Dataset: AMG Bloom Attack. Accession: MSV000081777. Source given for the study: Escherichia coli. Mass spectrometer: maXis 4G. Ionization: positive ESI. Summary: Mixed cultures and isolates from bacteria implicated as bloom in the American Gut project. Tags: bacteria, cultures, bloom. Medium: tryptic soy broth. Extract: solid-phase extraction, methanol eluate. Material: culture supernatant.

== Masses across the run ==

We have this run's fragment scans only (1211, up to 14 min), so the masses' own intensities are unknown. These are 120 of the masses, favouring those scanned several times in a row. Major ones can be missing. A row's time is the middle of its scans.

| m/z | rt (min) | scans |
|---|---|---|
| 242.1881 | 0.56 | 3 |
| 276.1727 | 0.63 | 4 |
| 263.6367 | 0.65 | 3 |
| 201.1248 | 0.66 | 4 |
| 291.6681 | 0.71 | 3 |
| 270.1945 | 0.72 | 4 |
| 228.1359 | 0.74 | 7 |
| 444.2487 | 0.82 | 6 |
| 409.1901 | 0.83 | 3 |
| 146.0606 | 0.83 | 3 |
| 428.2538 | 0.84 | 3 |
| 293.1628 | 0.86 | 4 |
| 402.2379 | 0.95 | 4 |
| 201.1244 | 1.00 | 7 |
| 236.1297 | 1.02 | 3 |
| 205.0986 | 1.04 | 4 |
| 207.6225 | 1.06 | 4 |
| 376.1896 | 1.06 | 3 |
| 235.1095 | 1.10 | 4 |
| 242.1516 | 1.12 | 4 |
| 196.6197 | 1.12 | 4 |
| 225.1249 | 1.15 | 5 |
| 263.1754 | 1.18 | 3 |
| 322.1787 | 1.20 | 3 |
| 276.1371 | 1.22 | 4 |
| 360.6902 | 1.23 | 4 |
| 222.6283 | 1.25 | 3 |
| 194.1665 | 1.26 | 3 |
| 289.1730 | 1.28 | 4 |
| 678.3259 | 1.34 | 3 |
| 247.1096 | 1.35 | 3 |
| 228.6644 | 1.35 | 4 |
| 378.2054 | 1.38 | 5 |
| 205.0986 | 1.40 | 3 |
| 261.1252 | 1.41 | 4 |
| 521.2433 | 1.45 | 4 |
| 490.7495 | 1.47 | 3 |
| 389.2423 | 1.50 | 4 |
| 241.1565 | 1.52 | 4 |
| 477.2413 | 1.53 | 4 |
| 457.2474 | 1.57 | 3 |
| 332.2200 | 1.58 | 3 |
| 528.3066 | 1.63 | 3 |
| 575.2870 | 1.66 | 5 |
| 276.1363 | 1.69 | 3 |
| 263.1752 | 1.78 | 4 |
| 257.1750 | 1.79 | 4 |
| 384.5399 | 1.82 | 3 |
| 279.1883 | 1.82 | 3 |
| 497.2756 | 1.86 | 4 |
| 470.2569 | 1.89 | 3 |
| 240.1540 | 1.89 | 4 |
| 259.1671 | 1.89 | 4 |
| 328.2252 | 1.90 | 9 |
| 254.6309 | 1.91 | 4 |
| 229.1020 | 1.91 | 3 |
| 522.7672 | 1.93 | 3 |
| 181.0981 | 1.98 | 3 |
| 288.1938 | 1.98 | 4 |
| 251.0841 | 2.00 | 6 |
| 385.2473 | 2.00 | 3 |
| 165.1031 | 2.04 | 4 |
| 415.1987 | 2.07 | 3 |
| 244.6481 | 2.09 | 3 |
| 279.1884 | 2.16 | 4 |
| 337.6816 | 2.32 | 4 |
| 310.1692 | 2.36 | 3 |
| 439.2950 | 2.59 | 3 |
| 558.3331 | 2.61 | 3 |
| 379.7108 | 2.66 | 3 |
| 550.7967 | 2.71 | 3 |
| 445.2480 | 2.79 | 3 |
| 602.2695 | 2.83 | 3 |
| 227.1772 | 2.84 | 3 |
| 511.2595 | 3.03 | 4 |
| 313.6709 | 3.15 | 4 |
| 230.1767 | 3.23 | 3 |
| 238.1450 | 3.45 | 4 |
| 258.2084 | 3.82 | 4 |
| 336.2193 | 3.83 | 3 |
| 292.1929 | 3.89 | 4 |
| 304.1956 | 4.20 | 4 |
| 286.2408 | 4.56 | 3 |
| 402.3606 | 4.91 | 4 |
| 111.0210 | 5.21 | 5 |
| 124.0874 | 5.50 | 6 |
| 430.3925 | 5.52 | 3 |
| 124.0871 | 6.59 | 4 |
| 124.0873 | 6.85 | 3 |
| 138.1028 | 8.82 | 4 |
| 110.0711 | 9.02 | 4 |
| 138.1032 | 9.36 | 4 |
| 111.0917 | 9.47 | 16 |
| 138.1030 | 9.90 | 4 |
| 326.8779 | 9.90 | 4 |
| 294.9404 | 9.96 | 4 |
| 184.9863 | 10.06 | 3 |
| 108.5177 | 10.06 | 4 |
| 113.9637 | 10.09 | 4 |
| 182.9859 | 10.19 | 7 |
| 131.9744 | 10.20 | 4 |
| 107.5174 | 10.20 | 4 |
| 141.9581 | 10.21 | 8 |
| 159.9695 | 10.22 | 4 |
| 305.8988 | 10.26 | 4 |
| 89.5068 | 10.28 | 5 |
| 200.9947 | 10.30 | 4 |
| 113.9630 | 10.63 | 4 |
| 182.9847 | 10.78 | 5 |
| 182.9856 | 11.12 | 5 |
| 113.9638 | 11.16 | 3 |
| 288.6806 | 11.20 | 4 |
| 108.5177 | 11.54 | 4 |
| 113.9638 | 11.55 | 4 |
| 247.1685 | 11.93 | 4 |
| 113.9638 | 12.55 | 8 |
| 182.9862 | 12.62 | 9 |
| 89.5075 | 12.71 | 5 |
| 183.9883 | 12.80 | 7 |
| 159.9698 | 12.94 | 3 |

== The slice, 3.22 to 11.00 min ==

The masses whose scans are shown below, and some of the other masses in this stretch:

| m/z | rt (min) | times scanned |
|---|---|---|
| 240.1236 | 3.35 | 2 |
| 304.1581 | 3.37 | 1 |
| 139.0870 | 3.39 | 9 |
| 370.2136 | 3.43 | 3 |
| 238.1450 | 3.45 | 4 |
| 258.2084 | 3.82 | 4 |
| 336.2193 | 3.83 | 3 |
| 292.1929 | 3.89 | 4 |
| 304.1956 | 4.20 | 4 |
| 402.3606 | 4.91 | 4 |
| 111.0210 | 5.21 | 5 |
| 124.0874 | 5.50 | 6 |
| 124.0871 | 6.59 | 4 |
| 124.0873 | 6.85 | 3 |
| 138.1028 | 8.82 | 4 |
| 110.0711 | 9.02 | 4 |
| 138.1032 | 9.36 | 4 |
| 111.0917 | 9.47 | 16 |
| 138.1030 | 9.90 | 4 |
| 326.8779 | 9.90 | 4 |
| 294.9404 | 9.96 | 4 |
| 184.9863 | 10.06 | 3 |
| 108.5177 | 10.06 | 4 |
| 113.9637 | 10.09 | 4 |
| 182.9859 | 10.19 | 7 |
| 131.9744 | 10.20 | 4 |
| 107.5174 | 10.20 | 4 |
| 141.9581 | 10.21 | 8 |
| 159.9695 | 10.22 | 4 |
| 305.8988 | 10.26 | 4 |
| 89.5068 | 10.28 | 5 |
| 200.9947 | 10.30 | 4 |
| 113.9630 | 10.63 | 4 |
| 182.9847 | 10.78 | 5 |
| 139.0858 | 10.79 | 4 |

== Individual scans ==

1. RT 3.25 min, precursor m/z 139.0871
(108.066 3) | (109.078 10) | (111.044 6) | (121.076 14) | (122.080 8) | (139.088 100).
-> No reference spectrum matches. No confident formula. Losses from the precursor: H2O to 121.076.

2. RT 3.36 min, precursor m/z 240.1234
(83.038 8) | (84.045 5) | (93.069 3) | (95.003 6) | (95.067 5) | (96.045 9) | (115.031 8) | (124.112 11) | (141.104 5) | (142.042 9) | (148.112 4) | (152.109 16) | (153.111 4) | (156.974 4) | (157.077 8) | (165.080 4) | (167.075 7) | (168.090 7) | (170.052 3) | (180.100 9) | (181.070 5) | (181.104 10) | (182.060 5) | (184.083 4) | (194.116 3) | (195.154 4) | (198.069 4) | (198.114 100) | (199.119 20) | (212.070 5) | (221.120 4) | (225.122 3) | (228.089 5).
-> Tentative composition C12H18NO4+.
Assigned peaks: 84.045 C4H6NO+; 96.045 C5H6NO+; 124.112 C8H14N+; 148.112 C10H14N+ (loss of C2H4O4); 180.100 C10H14NO2+ (loss of C2H4O2); 198.114 C10H16NO3+ (loss of C2H2O)
Candidates for C12H17NO4 [M+H]+, with the chance of each: N-[1-(4-methoxy-6-oxopyran-2-yl)-2-methylpropyl]acetamide, COc1cc(C(NC(C)=O)C(C)C)oc(=O)c1 (0.14); (5-amino-2,3-diethoxyphenyl) acetate, CCOc1cc(N)cc(OC(C)=O)c1OCC (0.04); other (0.82)

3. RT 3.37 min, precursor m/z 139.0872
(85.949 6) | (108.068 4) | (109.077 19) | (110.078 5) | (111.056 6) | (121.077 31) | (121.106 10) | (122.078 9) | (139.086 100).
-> Tentative composition C7H11N2O+. This scan alone may not settle the call.

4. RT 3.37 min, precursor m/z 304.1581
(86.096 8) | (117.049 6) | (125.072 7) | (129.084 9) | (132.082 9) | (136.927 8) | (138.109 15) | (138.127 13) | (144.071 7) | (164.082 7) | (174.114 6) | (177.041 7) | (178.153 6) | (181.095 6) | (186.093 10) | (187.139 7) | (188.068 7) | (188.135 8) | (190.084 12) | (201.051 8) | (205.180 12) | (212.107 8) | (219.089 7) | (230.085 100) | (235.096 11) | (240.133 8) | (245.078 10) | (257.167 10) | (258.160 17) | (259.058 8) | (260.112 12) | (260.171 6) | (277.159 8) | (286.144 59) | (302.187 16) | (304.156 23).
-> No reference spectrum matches. Candidate ion formulas, none certain: C14H26NO4S+ 0.43. Small ions: 86.096 C5H12N+.

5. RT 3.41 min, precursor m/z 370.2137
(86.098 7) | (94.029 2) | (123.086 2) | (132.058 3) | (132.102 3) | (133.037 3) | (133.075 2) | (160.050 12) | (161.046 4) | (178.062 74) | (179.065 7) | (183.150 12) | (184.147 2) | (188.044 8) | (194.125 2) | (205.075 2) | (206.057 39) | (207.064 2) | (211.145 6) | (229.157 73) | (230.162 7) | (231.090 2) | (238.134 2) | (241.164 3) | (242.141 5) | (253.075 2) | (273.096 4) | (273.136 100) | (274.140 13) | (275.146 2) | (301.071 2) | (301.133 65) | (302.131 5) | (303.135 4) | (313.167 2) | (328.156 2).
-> Tentative composition C21H28N3O3+. This ion alone may not settle the call.
Assigned peaks: 86.098 C5H12N+; 160.050 C8H6N3O+; 178.062 C8H8N3O2+; 183.150 C10H19N2O+; 188.044 C9H6N3O2+; 206.057 C9H8N3O3+; 211.145 C11H19N2O2+; 229.157 C16H21O+; 273.136 C19H17N2+

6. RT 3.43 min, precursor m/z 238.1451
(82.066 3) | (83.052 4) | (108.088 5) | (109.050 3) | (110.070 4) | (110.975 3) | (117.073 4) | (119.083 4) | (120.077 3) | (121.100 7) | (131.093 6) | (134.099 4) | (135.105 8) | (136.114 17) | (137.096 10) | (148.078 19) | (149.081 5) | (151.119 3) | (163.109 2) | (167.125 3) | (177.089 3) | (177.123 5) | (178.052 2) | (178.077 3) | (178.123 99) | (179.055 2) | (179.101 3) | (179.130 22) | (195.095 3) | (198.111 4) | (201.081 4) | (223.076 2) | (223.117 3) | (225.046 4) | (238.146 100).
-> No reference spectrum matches. Candidate ion formulas, none certain: C13H20NO3+ 0.41. Losses from the precursor: C2H4O2 to 178.123.

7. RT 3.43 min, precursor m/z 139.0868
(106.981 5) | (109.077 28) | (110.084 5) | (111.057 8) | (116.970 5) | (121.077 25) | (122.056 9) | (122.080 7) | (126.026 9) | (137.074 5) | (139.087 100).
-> Tentative composition C7H11N2O+.
Assigned peaks: 109.077 C6H9N2+ (loss of CH2O); 121.077 C7H9N2+ (loss of H2O); 139.087 C7H11N2O+ (precursor)
Candidates for C7H11N2O [M]+, with the chance of each: 2,3-dihydro-1H-pyrazolo[1,2-a]pyrazol-4-ium-6-ylmethanol, OCc1cn2[n+](c1)CCC2 (0.20); other (0.80)

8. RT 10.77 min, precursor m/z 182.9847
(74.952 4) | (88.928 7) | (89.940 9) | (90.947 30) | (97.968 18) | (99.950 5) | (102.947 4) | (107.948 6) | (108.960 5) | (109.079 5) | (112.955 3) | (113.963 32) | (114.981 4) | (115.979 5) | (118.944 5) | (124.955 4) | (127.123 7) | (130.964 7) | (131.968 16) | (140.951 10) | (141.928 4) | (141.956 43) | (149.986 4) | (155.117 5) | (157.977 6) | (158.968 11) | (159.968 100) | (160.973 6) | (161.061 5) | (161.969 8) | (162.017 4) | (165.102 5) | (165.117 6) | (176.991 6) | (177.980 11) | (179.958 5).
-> Reads as inorganic or metal-containing ion.

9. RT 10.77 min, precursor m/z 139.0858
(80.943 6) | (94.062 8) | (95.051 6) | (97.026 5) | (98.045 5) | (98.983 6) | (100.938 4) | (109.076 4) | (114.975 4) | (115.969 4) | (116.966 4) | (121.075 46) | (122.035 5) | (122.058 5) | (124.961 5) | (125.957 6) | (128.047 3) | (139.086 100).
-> Composition C7H11N2O+; not identified further. This scan alone may not settle the call.

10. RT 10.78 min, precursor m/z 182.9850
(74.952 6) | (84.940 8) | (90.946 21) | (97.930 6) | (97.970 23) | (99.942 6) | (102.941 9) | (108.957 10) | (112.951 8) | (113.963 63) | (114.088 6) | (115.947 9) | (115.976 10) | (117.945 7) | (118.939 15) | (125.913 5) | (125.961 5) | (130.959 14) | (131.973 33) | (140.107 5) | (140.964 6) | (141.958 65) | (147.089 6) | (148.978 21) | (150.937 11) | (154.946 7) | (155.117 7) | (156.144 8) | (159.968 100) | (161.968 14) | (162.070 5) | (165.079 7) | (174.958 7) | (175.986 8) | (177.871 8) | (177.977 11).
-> Reads as inorganic or metal-containing ion. This scan alone may not settle the call.

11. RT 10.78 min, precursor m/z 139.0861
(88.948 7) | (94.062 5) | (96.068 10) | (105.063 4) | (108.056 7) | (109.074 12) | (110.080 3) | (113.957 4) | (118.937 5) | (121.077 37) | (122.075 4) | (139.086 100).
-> Composition C7H11N2O+; not identified further. This scan alone may not settle the call.

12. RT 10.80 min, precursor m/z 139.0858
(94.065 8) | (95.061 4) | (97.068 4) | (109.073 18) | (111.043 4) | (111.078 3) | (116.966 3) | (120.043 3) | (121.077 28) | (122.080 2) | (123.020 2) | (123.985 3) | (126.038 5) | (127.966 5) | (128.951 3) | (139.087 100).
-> Tentative composition C7H11N2O+.

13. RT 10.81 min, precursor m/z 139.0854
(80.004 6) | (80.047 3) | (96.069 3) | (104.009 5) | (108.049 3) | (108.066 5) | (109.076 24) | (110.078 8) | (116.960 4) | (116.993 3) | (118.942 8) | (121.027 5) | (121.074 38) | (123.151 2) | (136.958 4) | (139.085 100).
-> C7H11N2O+; most likely C7H10N2O as [M+H]+. No structure assigned. This scan alone may not settle the call.
Assigned peaks: 109.076 C6H9N2+ (loss of CH2O); 121.074 C7H9N2+ (loss of H2O); 139.085 C7H11N2O+ (precursor)

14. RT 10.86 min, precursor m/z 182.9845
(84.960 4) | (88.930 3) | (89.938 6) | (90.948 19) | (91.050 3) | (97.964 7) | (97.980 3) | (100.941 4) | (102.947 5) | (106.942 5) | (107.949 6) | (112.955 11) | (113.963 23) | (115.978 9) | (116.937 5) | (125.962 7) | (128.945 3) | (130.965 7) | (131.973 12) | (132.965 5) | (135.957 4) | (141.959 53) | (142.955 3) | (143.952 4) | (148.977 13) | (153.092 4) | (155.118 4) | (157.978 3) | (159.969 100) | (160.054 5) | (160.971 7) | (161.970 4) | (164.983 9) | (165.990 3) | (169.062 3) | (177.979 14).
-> Reads as inorganic or metal-containing ion.

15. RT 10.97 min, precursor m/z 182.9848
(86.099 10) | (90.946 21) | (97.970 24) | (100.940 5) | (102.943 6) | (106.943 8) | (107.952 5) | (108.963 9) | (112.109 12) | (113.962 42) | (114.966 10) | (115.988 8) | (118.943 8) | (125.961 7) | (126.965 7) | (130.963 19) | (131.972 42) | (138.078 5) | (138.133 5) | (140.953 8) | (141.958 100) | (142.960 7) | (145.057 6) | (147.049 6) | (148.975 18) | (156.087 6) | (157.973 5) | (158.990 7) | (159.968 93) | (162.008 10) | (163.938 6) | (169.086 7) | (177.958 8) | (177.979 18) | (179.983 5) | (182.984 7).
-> Reads as inorganic or metal-containing ion.

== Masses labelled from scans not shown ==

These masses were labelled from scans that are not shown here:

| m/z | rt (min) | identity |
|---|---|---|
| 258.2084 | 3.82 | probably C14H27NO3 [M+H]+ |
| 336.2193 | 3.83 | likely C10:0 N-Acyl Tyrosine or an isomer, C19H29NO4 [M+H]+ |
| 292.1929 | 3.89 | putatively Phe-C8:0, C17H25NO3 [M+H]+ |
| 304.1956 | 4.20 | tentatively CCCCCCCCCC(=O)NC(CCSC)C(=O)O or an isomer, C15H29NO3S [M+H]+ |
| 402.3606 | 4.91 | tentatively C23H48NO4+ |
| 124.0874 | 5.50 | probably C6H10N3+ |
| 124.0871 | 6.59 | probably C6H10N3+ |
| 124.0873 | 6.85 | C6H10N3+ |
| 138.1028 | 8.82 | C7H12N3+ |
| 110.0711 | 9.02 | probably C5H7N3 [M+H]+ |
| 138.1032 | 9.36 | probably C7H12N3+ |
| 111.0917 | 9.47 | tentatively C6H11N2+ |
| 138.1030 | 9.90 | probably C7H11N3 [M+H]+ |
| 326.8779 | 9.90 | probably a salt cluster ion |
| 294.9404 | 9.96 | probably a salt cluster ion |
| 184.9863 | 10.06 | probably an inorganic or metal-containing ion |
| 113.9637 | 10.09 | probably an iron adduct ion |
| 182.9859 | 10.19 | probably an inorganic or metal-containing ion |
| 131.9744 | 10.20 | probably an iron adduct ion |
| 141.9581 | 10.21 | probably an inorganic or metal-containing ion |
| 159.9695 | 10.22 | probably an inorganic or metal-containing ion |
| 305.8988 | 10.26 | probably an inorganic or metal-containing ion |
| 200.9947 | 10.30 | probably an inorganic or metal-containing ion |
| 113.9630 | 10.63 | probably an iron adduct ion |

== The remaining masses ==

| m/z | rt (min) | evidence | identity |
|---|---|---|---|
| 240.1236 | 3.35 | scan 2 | tentatively C12H18NO4+ |
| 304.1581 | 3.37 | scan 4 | unassigned |
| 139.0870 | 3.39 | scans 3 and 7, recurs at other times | tentatively C7H11N2O+ (perhaps background, or a peak's tail) |
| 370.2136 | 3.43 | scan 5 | tentatively C21H28N3O3+ |
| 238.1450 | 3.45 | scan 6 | unassigned |
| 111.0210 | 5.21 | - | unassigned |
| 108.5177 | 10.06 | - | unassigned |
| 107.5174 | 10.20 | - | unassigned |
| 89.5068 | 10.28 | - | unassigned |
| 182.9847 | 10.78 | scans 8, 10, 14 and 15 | probably an inorganic or metal-containing ion |
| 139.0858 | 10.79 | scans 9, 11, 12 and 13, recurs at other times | probably C7H10N2O [M+H]+ (perhaps background, or a peak's tail) |